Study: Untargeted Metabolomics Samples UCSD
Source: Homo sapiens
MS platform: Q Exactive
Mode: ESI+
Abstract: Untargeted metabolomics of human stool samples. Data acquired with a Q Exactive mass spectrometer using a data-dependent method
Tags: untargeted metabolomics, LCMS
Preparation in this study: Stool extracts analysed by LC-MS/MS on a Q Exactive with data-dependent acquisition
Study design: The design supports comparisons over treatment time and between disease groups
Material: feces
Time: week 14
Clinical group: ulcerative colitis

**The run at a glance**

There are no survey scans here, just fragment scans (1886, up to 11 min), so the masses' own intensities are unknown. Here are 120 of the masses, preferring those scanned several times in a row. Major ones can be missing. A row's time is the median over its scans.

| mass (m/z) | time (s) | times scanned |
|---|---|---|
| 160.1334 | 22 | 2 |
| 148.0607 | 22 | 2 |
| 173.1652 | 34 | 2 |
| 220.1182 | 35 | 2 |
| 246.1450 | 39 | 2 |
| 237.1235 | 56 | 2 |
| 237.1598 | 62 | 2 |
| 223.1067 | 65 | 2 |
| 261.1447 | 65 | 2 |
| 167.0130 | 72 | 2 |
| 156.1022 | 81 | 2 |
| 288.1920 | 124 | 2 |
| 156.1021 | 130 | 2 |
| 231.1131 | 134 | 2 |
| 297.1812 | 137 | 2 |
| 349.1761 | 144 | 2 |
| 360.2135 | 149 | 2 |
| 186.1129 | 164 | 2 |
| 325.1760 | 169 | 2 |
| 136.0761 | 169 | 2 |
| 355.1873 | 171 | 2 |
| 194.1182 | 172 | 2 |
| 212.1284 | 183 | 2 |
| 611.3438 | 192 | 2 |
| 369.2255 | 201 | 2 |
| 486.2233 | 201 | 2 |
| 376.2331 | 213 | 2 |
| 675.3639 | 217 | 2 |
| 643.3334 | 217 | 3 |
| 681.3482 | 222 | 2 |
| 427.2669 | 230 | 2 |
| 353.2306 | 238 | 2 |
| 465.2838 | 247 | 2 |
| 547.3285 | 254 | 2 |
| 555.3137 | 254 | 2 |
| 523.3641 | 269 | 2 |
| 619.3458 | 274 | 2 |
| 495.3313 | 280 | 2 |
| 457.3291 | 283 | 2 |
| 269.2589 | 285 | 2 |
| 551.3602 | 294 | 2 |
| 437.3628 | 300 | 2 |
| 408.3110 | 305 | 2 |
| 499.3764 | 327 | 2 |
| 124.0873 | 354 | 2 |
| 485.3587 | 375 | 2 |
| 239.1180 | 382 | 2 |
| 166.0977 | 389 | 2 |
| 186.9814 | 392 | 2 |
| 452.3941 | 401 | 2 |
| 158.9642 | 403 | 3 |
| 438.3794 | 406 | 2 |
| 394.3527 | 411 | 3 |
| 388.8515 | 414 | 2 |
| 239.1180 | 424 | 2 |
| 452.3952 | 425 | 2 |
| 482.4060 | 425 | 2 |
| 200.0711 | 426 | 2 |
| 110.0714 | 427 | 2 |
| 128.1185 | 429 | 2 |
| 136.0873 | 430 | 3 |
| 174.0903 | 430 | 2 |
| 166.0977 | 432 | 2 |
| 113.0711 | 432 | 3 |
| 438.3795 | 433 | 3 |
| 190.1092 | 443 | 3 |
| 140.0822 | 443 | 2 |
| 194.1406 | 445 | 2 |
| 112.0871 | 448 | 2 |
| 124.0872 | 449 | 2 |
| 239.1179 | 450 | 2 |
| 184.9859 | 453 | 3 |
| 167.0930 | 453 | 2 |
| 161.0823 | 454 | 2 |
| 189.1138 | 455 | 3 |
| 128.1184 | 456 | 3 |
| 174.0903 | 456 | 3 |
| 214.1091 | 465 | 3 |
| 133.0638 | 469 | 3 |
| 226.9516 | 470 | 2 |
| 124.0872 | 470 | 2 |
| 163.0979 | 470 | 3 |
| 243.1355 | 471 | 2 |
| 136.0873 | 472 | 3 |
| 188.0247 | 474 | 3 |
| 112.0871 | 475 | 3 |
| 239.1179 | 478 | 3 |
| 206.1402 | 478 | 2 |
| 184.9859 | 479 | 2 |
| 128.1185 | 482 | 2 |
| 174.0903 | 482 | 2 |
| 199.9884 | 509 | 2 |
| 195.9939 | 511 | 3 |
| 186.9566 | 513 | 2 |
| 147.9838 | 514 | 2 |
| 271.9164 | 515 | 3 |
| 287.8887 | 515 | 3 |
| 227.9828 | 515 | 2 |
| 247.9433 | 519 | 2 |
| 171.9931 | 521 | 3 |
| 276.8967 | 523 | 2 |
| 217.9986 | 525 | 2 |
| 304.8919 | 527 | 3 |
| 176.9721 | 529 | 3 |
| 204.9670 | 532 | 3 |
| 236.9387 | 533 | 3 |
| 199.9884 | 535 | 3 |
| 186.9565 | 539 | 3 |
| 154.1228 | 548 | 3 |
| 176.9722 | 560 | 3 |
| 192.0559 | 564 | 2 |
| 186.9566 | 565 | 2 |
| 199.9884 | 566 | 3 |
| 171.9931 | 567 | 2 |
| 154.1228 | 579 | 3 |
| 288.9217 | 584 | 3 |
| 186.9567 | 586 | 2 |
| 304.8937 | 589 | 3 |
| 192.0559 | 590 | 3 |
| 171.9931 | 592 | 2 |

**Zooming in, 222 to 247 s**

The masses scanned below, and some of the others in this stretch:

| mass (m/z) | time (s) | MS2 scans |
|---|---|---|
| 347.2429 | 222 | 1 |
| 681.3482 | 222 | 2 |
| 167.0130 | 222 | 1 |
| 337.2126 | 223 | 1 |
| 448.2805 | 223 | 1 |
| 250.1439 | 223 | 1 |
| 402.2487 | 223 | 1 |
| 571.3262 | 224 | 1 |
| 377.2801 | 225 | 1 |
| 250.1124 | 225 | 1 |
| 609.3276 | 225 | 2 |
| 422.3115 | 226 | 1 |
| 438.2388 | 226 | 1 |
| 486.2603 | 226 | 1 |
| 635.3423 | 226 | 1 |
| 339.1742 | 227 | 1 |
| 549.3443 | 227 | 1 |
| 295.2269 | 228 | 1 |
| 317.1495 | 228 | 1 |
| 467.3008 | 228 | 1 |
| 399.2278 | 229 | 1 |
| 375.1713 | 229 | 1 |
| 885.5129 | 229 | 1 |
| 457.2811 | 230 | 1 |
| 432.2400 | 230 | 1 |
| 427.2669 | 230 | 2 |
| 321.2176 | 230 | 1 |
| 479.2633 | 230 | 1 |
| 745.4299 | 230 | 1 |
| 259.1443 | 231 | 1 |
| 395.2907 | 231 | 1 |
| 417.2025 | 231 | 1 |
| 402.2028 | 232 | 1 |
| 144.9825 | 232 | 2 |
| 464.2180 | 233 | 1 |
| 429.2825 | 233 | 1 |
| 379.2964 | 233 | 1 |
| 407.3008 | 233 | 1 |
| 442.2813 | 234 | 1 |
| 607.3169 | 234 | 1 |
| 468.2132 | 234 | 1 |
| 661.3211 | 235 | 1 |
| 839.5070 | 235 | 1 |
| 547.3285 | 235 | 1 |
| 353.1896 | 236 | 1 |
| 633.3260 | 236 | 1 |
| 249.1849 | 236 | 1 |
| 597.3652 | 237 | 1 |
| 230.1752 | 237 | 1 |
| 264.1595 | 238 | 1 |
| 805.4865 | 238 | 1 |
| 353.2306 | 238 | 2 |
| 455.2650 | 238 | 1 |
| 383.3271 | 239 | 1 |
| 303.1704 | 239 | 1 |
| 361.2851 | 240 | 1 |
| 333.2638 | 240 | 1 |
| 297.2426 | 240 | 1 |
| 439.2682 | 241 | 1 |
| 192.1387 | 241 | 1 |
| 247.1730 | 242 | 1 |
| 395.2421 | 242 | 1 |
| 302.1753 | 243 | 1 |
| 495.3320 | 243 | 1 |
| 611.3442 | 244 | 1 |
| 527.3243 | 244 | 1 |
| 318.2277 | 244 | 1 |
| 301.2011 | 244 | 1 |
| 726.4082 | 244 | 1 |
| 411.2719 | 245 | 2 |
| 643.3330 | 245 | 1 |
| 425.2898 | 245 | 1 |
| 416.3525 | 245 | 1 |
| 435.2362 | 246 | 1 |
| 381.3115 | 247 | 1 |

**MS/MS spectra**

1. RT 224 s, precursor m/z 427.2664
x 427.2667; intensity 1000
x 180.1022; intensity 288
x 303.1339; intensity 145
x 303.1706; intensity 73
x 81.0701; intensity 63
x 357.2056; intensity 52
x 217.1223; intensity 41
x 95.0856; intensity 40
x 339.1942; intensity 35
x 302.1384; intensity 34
Ion formula C21H40NaO7+; adduct and structure open. This ion alone may not settle the call.

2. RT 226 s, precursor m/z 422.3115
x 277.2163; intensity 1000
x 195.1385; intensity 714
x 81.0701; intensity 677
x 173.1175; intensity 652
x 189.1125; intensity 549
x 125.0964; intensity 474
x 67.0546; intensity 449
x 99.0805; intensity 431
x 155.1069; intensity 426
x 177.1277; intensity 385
Likely the lipid MG 18:1;O3 (C21H40O7, [M+NH4]+).
Peak formulas, by exact mass: 67.0546 = C5H7+ | 81.0701 = C6H9+ | 99.0805 = C6H11O+ | 125.0964 = C8H13O+ | 155.1069 = C9H15O2+ | 173.1175 = C9H17O3+ | 177.1277 = C12H17O+ | 189.1125 = C9H17O4+ | 195.1385 = C12H19O2+ | 277.2163 = C18H29O2+

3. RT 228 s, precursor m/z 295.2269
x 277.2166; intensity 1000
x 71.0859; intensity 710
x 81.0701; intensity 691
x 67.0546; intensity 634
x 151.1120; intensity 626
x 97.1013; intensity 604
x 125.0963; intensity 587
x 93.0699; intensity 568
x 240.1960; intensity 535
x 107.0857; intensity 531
Ion formula C18H31O3+; adduct and structure open.
Peak formulas, by exact mass: 67.0546 = C5H7+ | 71.0859 = C5H11+ | 81.0701 = C6H9+ | 93.0699 = C7H9+ | 97.1013 = C7H13+ (loss of C11H18O3) | 107.0857 = C8H11+ (loss of C10H20O3) | 125.0963 = C8H13O+ (loss of C10H18O2) | 151.1120 = C10H15O+ (loss of C8H16O2) | 277.2166 = C18H29O2+ (loss of H2O)

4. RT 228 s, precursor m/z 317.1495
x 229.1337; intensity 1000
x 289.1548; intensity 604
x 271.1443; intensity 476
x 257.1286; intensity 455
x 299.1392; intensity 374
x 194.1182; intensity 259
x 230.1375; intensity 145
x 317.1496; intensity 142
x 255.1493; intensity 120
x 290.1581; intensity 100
Ion C17H21N2O4+, likely [M+H]+ of C17H20N2O4; structure open. Likely class: Tetrapyrroles and derivatives.
Peak formulas, by exact mass: 194.1182 = C11H16NO2+ (loss of C6H5NO2) | 229.1337 = C14H17N2O+ (loss of C3H4O3) | 255.1493 = C16H19N2O+ (loss of CH2O3) | 257.1286 = C15H17N2O2+ (loss of C2H4O2) | 271.1443 = C16H19N2O2+ (loss of CH2O2) | 289.1548 = C16H21N2O3+ (loss of CO) | 299.1392 = C17H19N2O3+ (loss of H2O) | 317.1496 = precursor
Candidates for C17H20N2O4 [M+H]+, with the chance of each: 0.11 CCC1=C(C)C(=O)NC1=Cc1[nH]c(C=O)c(CCC(=O)O)c1C (in silico) | 0.05 CCC1=C(C)C(=Cc2[nH]c(C=O)c(CCC(=O)O)c2C)NC1=O (in silico) | 0.84 other

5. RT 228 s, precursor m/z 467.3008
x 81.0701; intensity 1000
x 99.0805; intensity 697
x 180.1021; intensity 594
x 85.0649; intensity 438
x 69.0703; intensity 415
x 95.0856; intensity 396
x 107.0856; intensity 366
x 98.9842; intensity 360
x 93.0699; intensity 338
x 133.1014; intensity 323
Best ion formula, uncertain: C26H43O7+.
Peak formulas, by exact mass: 69.0703 = C5H9+ | 81.0701 = C6H9+ | 85.0649 = C5H9O+ | 93.0699 = C7H9+ | 95.0856 = C7H11+ | 99.0805 = C6H11O+ | 107.0856 = C8H11+ | 133.1014 = C10H13+

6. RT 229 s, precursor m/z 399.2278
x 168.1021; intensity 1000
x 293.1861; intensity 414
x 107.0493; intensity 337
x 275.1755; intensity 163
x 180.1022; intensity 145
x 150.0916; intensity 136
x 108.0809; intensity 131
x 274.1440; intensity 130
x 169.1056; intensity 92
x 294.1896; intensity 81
Ion C23H31N2O4+, likely [M+H]+ of C23H30N2O4; structure open.
Peak formulas, by exact mass: 107.0493 = C7H7O+ | 108.0809 = C7H10N+ | 150.0916 = C9H12NO+ | 168.1021 = C9H14NO2+ | 180.1022 = C10H14NO2+ | 274.1440 = C16H20NO3+ (loss of C7H11NO) | 275.1755 = C16H23N2O2+ (loss of C7H8O2) | 293.1861 = C16H25N2O3+ (loss of C7H6O)

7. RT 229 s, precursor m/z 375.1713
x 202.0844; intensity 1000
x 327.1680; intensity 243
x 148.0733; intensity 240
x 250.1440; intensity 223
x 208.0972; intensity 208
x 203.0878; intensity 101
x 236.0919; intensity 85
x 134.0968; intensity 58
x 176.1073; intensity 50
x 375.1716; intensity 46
Mass differences fit CH4S to 327.1680. Fragments with one fitting formula: 134.0968 C9H12N+. Formula: undetermined. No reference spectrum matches.

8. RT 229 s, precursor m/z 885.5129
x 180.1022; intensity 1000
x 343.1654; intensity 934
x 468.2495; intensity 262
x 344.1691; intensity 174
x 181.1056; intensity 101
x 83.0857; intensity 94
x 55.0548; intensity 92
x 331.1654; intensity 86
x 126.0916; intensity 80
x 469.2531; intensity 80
Fragments with one fitting formula: 126.0916 C7H12NO+, 83.0857 C6H11+, 55.0548 C4H7+. Formula: undetermined. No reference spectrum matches.

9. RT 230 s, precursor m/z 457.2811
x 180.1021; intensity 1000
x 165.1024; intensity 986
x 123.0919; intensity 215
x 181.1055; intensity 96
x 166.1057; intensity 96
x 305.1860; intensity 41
Best ion formula, uncertain: C25H37N4O4+.
Peak formulas, by exact mass: 123.0919 = C7H11N2+ | 165.1024 = C9H13N2O+ | 180.1021 = C10H14NO2+ | 305.1860 = C17H25N2O3+ (loss of C8H12N2O)

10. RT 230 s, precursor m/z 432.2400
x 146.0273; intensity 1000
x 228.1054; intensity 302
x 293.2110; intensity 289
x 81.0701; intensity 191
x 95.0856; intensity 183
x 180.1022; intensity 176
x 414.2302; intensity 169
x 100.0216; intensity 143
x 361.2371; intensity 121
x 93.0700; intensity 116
Best ion formula, uncertain: C21H38NO6S+. A better scan would help confirm this.
Peak formulas, by exact mass: 81.0701 = C6H9+ | 93.0700 = C7H9+ | 95.0856 = C7H11+ | 100.0216 = C4H6NS+ | 146.0273 = C5H8NO2S+ | 180.1022 = C10H14NO2+ | 228.1054 = C11H18NO2S+ | 293.2110 = C18H29O3+ (loss of C3H9NO3S) | 414.2302 = C21H36NO5S+ (loss of H2O)

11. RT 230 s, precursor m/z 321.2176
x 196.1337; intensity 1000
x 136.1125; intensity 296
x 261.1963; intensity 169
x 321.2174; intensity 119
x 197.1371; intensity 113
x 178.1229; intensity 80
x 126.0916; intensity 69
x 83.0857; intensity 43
Best ion formula, uncertain: C18H29N2O3+.
Peak formulas, by exact mass: 83.0857 = C6H11+ | 126.0916 = C7H12NO+ (loss of C11H17NO2) | 136.1125 = C9H14N+ (loss of C9H15NO3) | 178.1229 = C11H16NO+ (loss of C7H13NO2) | 196.1337 = C11H18NO2+ (loss of C7H11NO) | 261.1963 = C16H25N2O+ (loss of C2H4O2) | 321.2174 = precursor

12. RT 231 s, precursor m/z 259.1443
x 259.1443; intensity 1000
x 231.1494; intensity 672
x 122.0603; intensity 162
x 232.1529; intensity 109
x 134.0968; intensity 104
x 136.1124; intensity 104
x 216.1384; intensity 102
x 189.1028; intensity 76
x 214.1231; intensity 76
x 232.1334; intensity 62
Ion formula C15H19N2O2+; adduct and structure open.
Peak formulas, by exact mass: 122.0603 = C7H8NO+ (loss of C8H11NO) | 134.0968 = C9H12N+ (loss of C6H7NO2) | 136.1124 = C9H14N+ (loss of C6H5NO2) | 189.1028 = C11H13N2O+ (loss of C4H6O) | 214.1231 = C14H16NO+ (loss of CH3NO) | 216.1384 = C14H18NO+ (loss of HNCO) | 231.1494 = C14H19N2O+ (loss of CO) | 232.1334 = C14H18NO2+ (loss of HCN) | 259.1443 = precursor

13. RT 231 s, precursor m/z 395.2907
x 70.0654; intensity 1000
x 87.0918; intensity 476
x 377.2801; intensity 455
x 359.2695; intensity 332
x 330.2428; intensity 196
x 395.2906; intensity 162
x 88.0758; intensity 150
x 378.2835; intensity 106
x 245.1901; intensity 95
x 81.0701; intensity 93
Ion C22H39N2O4+, likely [M+H]+ of C22H38N2O4; structure open.
Peak formulas, by exact mass: 70.0654 = C4H8N+ | 81.0701 = C6H9+ | 87.0918 = C4H11N2+ | 88.0758 = C4H10NO+ | 245.1901 = C17H25O+ (loss of C5H14N2O3) | 330.2428 = C21H32NO2+ | 359.2695 = C22H35N2O2+ (loss of 2 H2O) | 377.2801 = C22H37N2O3+ (loss of H2O) | 395.2906 = precursor

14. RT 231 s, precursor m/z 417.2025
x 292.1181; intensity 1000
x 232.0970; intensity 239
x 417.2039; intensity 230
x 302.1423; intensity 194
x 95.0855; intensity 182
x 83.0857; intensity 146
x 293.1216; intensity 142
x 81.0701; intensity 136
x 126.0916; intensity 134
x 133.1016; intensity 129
Candidate ion formulas, none certain: C22H29N2O6+, score 0.56. The first would be C22H28N2O6 as [M+H]+. Assuming C22H29N2O6+: peaks explained: 292.1181 C15H18NO5+, 232.0970 C13H14NO3+, 133.1016 C10H13+, 126.0916 C7H12NO+, 95.0855 C7H11+, 83.0857 C6H11+, 81.0701 C6H9+. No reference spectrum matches.

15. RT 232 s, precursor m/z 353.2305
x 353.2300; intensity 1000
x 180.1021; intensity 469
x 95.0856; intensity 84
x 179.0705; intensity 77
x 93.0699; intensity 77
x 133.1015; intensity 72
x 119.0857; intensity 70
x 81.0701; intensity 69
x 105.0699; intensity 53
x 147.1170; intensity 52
Best ion formula, uncertain: C18H34NaO5+. A better scan would help confirm this.

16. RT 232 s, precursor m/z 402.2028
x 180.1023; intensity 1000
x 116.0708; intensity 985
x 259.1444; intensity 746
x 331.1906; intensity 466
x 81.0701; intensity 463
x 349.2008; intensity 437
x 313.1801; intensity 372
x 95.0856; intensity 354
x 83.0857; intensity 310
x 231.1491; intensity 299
Candidate ion formulas, none certain: C21H28N3O5+, score 0.76. The first would be C21H27N3O5 as [M+H]+. Assuming C21H28N3O5+: peaks explained: 331.1906 C20H27O4+, 313.1801 C20H25O3+, 259.1444 C15H19N2O2+, 231.1491 C14H19N2O+, 180.1023 C10H14NO2+, 116.0708 C5H10NO2+, 95.0856 C7H11+, 83.0857 C6H11+, 81.0701 C6H9+. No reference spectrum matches.

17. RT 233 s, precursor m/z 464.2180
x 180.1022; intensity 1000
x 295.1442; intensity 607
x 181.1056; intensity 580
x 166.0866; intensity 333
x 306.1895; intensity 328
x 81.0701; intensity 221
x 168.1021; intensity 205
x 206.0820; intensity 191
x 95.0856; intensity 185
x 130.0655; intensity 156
Fragments with one fitting formula: 166.0866 C9H12NO2+, 130.0655 C9H8N+, 95.0856 C7H11+, 81.0701 C6H9+. Formula: undetermined. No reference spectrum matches.

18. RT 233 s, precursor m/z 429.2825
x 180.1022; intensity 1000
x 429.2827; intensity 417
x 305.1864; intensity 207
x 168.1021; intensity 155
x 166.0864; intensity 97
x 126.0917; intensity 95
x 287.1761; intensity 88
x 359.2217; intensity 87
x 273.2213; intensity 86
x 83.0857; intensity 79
Best ion formula, uncertain: C21H42NaO7+. This ion alone may not settle the call. Some main peaks are unassigned, so the spectrum may be mixed.

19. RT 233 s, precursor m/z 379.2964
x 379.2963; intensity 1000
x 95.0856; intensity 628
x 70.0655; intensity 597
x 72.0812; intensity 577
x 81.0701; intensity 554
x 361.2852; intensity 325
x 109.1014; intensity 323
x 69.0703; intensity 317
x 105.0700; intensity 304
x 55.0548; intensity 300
Best ion formula, uncertain: C22H39N2O3+.
Peak formulas, by exact mass: 55.0548 = C4H7+ | 69.0703 = C5H9+ | 70.0655 = C4H8N+ | 72.0812 = C4H10N+ | 81.0701 = C6H9+ | 95.0856 = C7H11+ | 105.0700 = C8H9+ | 109.1014 = C8H13+ | 361.2852 = C22H37N2O2+ (loss of H2O) | 379.2963 = precursor

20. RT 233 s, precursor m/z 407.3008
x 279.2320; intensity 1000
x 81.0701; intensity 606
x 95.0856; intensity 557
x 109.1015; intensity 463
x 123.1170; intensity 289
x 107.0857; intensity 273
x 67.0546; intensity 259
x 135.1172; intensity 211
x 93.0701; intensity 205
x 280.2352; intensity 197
Ion C21H43O7+, likely [M+H]+ of C21H42O7; structure open.
Peak formulas, by exact mass: 67.0546 = C5H7+ | 81.0701 = C6H9+ | 93.0701 = C7H9+ | 95.0856 = C7H11+ | 107.0857 = C8H11+ | 109.1015 = C8H13+ | 123.1170 = C9H15+ | 135.1172 = C10H15+ | 279.2320 = C18H31O2+

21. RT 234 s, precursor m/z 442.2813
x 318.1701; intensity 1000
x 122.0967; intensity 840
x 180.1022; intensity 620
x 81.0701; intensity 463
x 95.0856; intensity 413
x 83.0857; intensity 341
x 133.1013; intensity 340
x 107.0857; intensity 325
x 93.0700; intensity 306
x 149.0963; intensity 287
Fragments with one fitting formula: 149.0963 C10H13O+, 133.1013 C10H13+, 122.0967 C8H12N+, 107.0857 C8H11+, 95.0856 C7H11+, 93.0700 C7H9+, 83.0857 C6H11+, 81.0701 C6H9+. Formula: undetermined. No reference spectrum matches. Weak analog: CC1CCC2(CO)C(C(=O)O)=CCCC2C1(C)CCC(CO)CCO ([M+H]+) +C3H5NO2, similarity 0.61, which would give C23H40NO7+.

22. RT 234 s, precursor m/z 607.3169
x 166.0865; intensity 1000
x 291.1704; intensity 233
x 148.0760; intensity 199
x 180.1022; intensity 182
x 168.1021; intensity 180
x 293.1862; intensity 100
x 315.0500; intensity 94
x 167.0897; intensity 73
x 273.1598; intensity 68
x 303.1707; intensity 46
Candidate ion formulas, none certain: C30H47N4O7S+, score 0.17. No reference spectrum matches.

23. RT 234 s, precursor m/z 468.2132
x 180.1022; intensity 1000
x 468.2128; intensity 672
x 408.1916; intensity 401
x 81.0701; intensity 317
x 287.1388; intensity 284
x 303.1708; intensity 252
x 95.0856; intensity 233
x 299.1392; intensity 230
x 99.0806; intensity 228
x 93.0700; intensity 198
Ion C25H30N3O6+, likely [M+H]+ of C25H29N3O6; structure open. Likely class: Tetrapyrroles and derivatives.
Peak formulas, by exact mass: 81.0701 = C6H9+ | 93.0700 = C7H9+ | 95.0856 = C7H11+ | 99.0806 = C6H11O+ | 180.1022 = C10H14NO2+ | 287.1388 = C16H19N2O3+ (loss of C9H11NO3) | 299.1392 = C17H19N2O3+ (loss of C8H11NO3) | 303.1708 = C17H23N2O3+ (loss of C8H7NO3) | 408.1916 = C23H26N3O4+ (loss of C2H4O2) | 468.2128 = precursor

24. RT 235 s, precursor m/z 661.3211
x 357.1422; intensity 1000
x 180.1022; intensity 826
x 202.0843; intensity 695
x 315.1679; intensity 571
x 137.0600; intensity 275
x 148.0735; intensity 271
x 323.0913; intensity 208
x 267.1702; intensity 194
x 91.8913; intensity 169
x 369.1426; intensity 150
Ion C34H46N4NaO8+, likely [M+Na]+ of C34H46N4O8; structure open. Likely class: Tetrapyrroles and derivatives.
Peak formulas, by exact mass: 137.0600 = C8H9O2+ | 148.0735 = C7H11NNaO+ | 180.1022 = C10H14NO2+ | 202.0843 = C10H13NNaO2+ | 267.1702 = C14H23N2O3+ | 369.1426 = C18H22N2NaO5+

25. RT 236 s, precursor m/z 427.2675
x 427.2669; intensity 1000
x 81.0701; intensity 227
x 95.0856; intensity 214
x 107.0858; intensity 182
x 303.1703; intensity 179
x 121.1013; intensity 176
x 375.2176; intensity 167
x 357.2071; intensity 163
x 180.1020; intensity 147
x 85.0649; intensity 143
Elutes with scan 2, and the two masses fit one molecule, C21H40O7, as [M+NH4]+ there and [M+Na]+ here. So this ion is probably C21H40NaO7+.
Peak formulas, by exact mass: 81.0701 = C6H9+ | 85.0649 = C5H9O+ | 95.0856 = C7H11+ | 107.0858 = C8H11+ | 121.1013 = C9H13+ | 427.2669 = precursor

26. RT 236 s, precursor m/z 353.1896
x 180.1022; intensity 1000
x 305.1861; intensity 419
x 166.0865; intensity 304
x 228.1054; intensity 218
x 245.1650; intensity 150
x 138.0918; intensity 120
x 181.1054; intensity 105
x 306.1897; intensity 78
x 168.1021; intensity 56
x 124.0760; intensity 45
Mass differences fit CH4S to 305.1861. Candidate ion formulas, none certain: C18H29N2O3S+, score 0.59. The first would be C18H28N2O3S as [M+H]+. Assuming C18H29N2O3S+: fragment formulas: 305.1861 C17H25N2O3+, 245.1650 C15H21N2O+, 228.1054 C11H18NO2S+, 180.1022 C10H14NO2+, 168.1021 C9H14NO2+, 166.0865 C9H12NO2+, 138.0918 C8H12NO+, 124.0760 C7H10NO+. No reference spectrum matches.

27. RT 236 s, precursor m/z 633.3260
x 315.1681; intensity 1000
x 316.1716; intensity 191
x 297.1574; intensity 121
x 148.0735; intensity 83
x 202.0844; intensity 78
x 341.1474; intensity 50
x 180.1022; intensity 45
Ion C33H46N4NaO7+, likely [M+Na]+ of C33H46N4O7; structure open. Likely class: Tetrapyrroles and derivatives. This ion alone may not settle the call.
Peak formulas, by exact mass: 148.0735 = C7H11NNaO+ | 180.1022 = C10H14NO2+ | 202.0844 = C10H13NNaO2+ | 297.1574 = C16H22N2NaO2+ | 315.1681 = C16H24N2NaO3+ | 341.1474 = C17H22N2NaO4+

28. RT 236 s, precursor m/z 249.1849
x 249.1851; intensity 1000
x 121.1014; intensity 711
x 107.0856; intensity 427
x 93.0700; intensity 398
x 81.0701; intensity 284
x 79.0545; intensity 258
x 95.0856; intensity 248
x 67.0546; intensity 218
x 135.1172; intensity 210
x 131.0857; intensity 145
Ion formula C16H25O2+; adduct and structure open.
Peak formulas, by exact mass: 67.0546 = C5H7+ (loss of C11H18O2) | 79.0545 = C6H7+ (loss of C10H18O2) | 81.0701 = C6H9+ (loss of C10H16O2) | 93.0700 = C7H9+ (loss of C9H16O2) | 95.0856 = C7H11+ (loss of C9H14O2) | 107.0856 = C8H11+ (loss of C8H14O2) | 121.1014 = C9H13+ (loss of C7H12O2) | 131.0857 = C10H11+ (loss of C6H14O2) | 135.1172 = C10H15+ (loss of C6H10O2) | 249.1851 = precursor

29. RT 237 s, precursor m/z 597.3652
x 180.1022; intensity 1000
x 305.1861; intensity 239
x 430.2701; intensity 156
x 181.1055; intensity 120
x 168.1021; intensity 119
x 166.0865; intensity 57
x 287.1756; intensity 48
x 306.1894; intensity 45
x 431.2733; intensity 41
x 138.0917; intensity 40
[M+H]+ of C33H48N4O6; best candidate, uncertain: Stercobilinogen, CCC1C(=O)NC(Cc2[nH]c(Cc3[nH]c(CC4NC(=O)C(C)C4CC)c(C)c3CCC(=O)O)c(CCC(=O)O)c2C)C1C. Likely class: Tetrapyrroles and derivatives.
Peak formulas, by exact mass: 138.0917 = C8H12NO+ | 166.0865 = C9H12NO2+ | 168.1021 = C9H14NO2+ | 180.1022 = C10H14NO2+ | 287.1756 = C17H23N2O2+ | 305.1861 = C17H25N2O3+ | 430.2701 = C24H36N3O4+ (loss of C9H13NO2)
Candidates for C33H48N4O6 [M+H]+, with the chance of each: 0.60 Stercobilinogen, CCC1C(=O)NC(Cc2[nH]c(Cc3[nH]c(CC4NC(=O)C(C)C4CC)c(C)c3CCC(=O)O)c(CCC(=O)O)c2C)C1C | 0.40 other

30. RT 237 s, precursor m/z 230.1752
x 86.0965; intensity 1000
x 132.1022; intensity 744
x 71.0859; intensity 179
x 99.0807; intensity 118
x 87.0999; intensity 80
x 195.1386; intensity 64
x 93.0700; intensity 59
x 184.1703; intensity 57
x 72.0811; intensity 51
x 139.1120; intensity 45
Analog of Leu-C7:0 (CCCCCCC(=O)NC(CC(C)C)C(=O)O); mass difference -14.0157, -CH2. Ion C12H24NO3+, neutral C12H23NO3. Reads as one CH2 fewer (demethylated form or lower homolog). The link is tentative.
Peak formulas, by exact mass: 71.0859 = C5H11+ (loss of C7H13NO3) | 72.0811 = C4H10N+ (loss of C8H14O3) | 86.0965 = C5H12N+ (loss of C7H12O3) | 99.0807 = C6H11O+ (loss of C6H13NO2) | 132.1022 = C6H14NO2+ (loss of C6H10O) | 184.1703 = C11H22NO+ (loss of CH2O2)

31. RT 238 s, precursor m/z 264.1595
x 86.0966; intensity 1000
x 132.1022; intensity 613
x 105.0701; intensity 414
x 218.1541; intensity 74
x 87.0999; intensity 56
Ion C15H22NO3+, likely [M+H]+ of C15H21NO3; structure open. Likely class: Carboxylic acids and derivatives.
Peak formulas, by exact mass: 86.0966 = C5H12N+ (loss of C10H10O3) | 105.0701 = C8H9+ (loss of C7H13NO3) | 132.1022 = C6H14NO2+ (loss of C9H8O) | 218.1541 = C14H20NO+ (loss of CH2O2)

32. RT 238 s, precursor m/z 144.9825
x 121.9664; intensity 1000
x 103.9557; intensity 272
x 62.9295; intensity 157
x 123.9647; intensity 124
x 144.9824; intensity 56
Likely inorganic or metal-containing ion.

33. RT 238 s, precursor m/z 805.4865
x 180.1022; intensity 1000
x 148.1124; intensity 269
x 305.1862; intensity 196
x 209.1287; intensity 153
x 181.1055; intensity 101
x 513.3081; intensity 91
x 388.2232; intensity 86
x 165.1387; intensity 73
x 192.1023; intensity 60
Fragments with one fitting formula: 165.1387 C10H17N2+, 148.1124 C10H14N+. Formula: undetermined. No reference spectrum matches.

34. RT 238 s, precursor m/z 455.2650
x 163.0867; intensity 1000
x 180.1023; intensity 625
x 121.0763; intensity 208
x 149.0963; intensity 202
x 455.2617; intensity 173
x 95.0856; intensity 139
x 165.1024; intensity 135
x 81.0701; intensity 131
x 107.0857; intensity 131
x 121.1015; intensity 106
Fragments with one fitting formula: 165.1024 C9H13N2O+, 149.0963 C10H13O+, 121.1015 C9H13+, 121.0763 C7H9N2+, 107.0857 C8H11+, 95.0856 C7H11+, 81.0701 C6H9+. Candidate ion formulas, none certain: C25H35N4O4+, score 0.20. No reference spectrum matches.

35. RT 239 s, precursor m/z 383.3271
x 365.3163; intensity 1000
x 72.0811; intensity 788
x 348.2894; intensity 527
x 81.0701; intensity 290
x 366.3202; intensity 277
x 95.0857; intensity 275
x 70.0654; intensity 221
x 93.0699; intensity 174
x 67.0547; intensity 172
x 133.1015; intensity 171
Ion C22H43N2O3+, likely [M+H]+ of C22H42N2O3; structure open.
Peak formulas, by exact mass: 67.0547 = C5H7+ | 70.0654 = C4H8N+ | 72.0811 = C4H10N+ | 81.0701 = C6H9+ | 93.0699 = C7H9+ | 95.0857 = C7H11+ | 133.1015 = C10H13+ | 348.2894 = C22H38NO2+ (loss of H2O + NH3) | 365.3163 = C22H41N2O2+ (loss of H2O)

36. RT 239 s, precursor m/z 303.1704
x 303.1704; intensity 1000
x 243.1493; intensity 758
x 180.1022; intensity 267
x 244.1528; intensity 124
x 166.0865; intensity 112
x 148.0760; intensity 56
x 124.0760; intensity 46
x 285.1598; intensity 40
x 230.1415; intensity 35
Ion formula C17H23N2O3+; adduct and structure open. Likely class: Tetrapyrroles and derivatives.
Peak formulas, by exact mass: 124.0760 = C7H10NO+ (loss of C10H13NO2) | 148.0760 = C9H10NO+ (loss of C8H13NO2) | 166.0865 = C9H12NO2+ (loss of C8H11NO) | 180.1022 = C10H14NO2+ (loss of C7H9NO) | 243.1493 = C15H19N2O+ (loss of C2H4O2) | 285.1598 = C17H21N2O2+ (loss of H2O) | 303.1704 = precursor

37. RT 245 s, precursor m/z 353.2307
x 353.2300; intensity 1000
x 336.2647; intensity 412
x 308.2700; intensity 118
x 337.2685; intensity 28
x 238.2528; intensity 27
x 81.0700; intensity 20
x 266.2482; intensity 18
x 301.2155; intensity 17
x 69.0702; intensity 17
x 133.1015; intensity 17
Best ion formula, uncertain: C18H34NaO5+. A better scan would help confirm this.

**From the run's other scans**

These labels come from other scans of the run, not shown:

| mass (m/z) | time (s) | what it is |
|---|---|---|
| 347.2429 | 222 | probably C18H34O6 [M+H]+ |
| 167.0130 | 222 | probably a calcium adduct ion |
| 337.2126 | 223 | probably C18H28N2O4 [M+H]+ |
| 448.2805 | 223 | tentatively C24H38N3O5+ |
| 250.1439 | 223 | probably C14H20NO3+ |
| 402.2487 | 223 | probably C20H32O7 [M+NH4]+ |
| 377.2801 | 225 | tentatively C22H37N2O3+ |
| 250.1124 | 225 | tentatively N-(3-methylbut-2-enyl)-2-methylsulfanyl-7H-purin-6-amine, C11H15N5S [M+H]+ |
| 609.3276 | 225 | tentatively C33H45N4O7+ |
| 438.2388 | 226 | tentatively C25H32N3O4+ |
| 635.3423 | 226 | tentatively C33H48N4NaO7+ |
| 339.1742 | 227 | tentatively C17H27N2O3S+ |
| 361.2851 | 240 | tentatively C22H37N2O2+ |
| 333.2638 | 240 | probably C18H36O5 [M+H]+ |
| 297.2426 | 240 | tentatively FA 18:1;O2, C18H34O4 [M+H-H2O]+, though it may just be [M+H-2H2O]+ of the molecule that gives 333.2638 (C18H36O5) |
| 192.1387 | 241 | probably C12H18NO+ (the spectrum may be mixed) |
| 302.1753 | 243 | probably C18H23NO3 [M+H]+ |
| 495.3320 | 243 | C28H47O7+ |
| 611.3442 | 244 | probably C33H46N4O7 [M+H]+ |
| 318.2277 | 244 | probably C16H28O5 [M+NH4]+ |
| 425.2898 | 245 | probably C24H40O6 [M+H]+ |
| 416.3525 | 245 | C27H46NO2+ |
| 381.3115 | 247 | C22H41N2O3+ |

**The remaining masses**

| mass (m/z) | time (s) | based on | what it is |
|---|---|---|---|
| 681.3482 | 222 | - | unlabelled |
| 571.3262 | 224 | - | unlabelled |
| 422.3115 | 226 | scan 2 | likely MG 18:1;O3, C21H40O7 [M+NH4]+ |
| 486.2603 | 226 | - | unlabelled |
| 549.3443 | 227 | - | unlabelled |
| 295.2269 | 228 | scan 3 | C18H31O3+ |
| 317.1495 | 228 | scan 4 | probably C17H20N2O4 [M+H]+ |
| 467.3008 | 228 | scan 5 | tentatively C26H43O7+ |
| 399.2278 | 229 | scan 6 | probably C23H30N2O4 [M+H]+ |
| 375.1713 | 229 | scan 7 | unlabelled |
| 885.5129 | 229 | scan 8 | unlabelled |
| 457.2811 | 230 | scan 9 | tentatively C25H37N4O4+ |
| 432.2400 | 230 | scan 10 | tentatively C21H38NO6S+ |
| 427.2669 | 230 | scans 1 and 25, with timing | probably [M+Na]+ of the molecule that gives 422.3115 (likely MG 18:1;O3) |
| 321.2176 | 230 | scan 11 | tentatively C18H29N2O3+ |
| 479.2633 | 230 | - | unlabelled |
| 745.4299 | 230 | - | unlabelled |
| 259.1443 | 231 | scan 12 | C15H19N2O2+ |
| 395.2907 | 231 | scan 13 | probably C22H38N2O4 [M+H]+ |
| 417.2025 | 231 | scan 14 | unlabelled |
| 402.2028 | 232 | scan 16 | unlabelled |
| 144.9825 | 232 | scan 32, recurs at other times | probably an inorganic or metal-containing ion (perhaps background, or a peak's tail) |
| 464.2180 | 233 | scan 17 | unlabelled |
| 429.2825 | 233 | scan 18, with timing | probably [M+Na]+ of the molecule that gives 407.3008 (C21H42O7) |
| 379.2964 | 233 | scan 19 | tentatively C22H39N2O3+ |
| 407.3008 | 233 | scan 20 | probably C21H42O7 [M+H]+ |
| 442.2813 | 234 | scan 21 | unlabelled |
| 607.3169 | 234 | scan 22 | unlabelled |
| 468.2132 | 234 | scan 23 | probably C25H29N3O6 [M+H]+ |
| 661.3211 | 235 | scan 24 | probably C34H46N4O8 [M+Na]+ |
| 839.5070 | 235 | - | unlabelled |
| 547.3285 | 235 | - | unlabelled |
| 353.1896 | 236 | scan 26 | unlabelled |
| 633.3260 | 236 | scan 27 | probably C33H46N4O7 [M+Na]+ |
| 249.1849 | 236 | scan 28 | C16H25O2+ |
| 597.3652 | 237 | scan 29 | tentatively Stercobilinogen, C33H48N4O6 [M+H]+ |
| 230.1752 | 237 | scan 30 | C12H24NO3+ |
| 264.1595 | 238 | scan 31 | probably C15H21NO3 [M+H]+ |
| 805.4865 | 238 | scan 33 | unlabelled |
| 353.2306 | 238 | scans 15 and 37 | tentatively C18H34NaO5+ |
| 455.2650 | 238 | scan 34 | unlabelled |
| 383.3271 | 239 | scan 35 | probably C22H42N2O3 [M+H]+ |
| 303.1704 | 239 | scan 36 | C17H23N2O3+ |
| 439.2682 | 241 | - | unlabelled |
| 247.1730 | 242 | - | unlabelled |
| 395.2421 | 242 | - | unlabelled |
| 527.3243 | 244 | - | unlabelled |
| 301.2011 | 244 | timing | probably [M+H]+ of the molecule that gives 318.2277 (C16H28O5) |
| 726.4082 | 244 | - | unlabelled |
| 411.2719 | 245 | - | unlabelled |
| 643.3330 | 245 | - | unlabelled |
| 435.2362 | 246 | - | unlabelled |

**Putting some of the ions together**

- At 226 s, 2 masses probably come from one molecule, likely MG 18:1;O3 (C21H40O7): 422.3115 [M+NH4]+ and 427.2669 [M+Na]+.
- At 233 s, 2 masses probably come from one molecule, C21H42O7: 407.3008 [M+H]+ and 429.2825 [M+Na]+.
- At 244 s, 2 masses probably come from one molecule, C16H28O5: 318.2277 [M+NH4]+ and 301.2011 [M+H]+.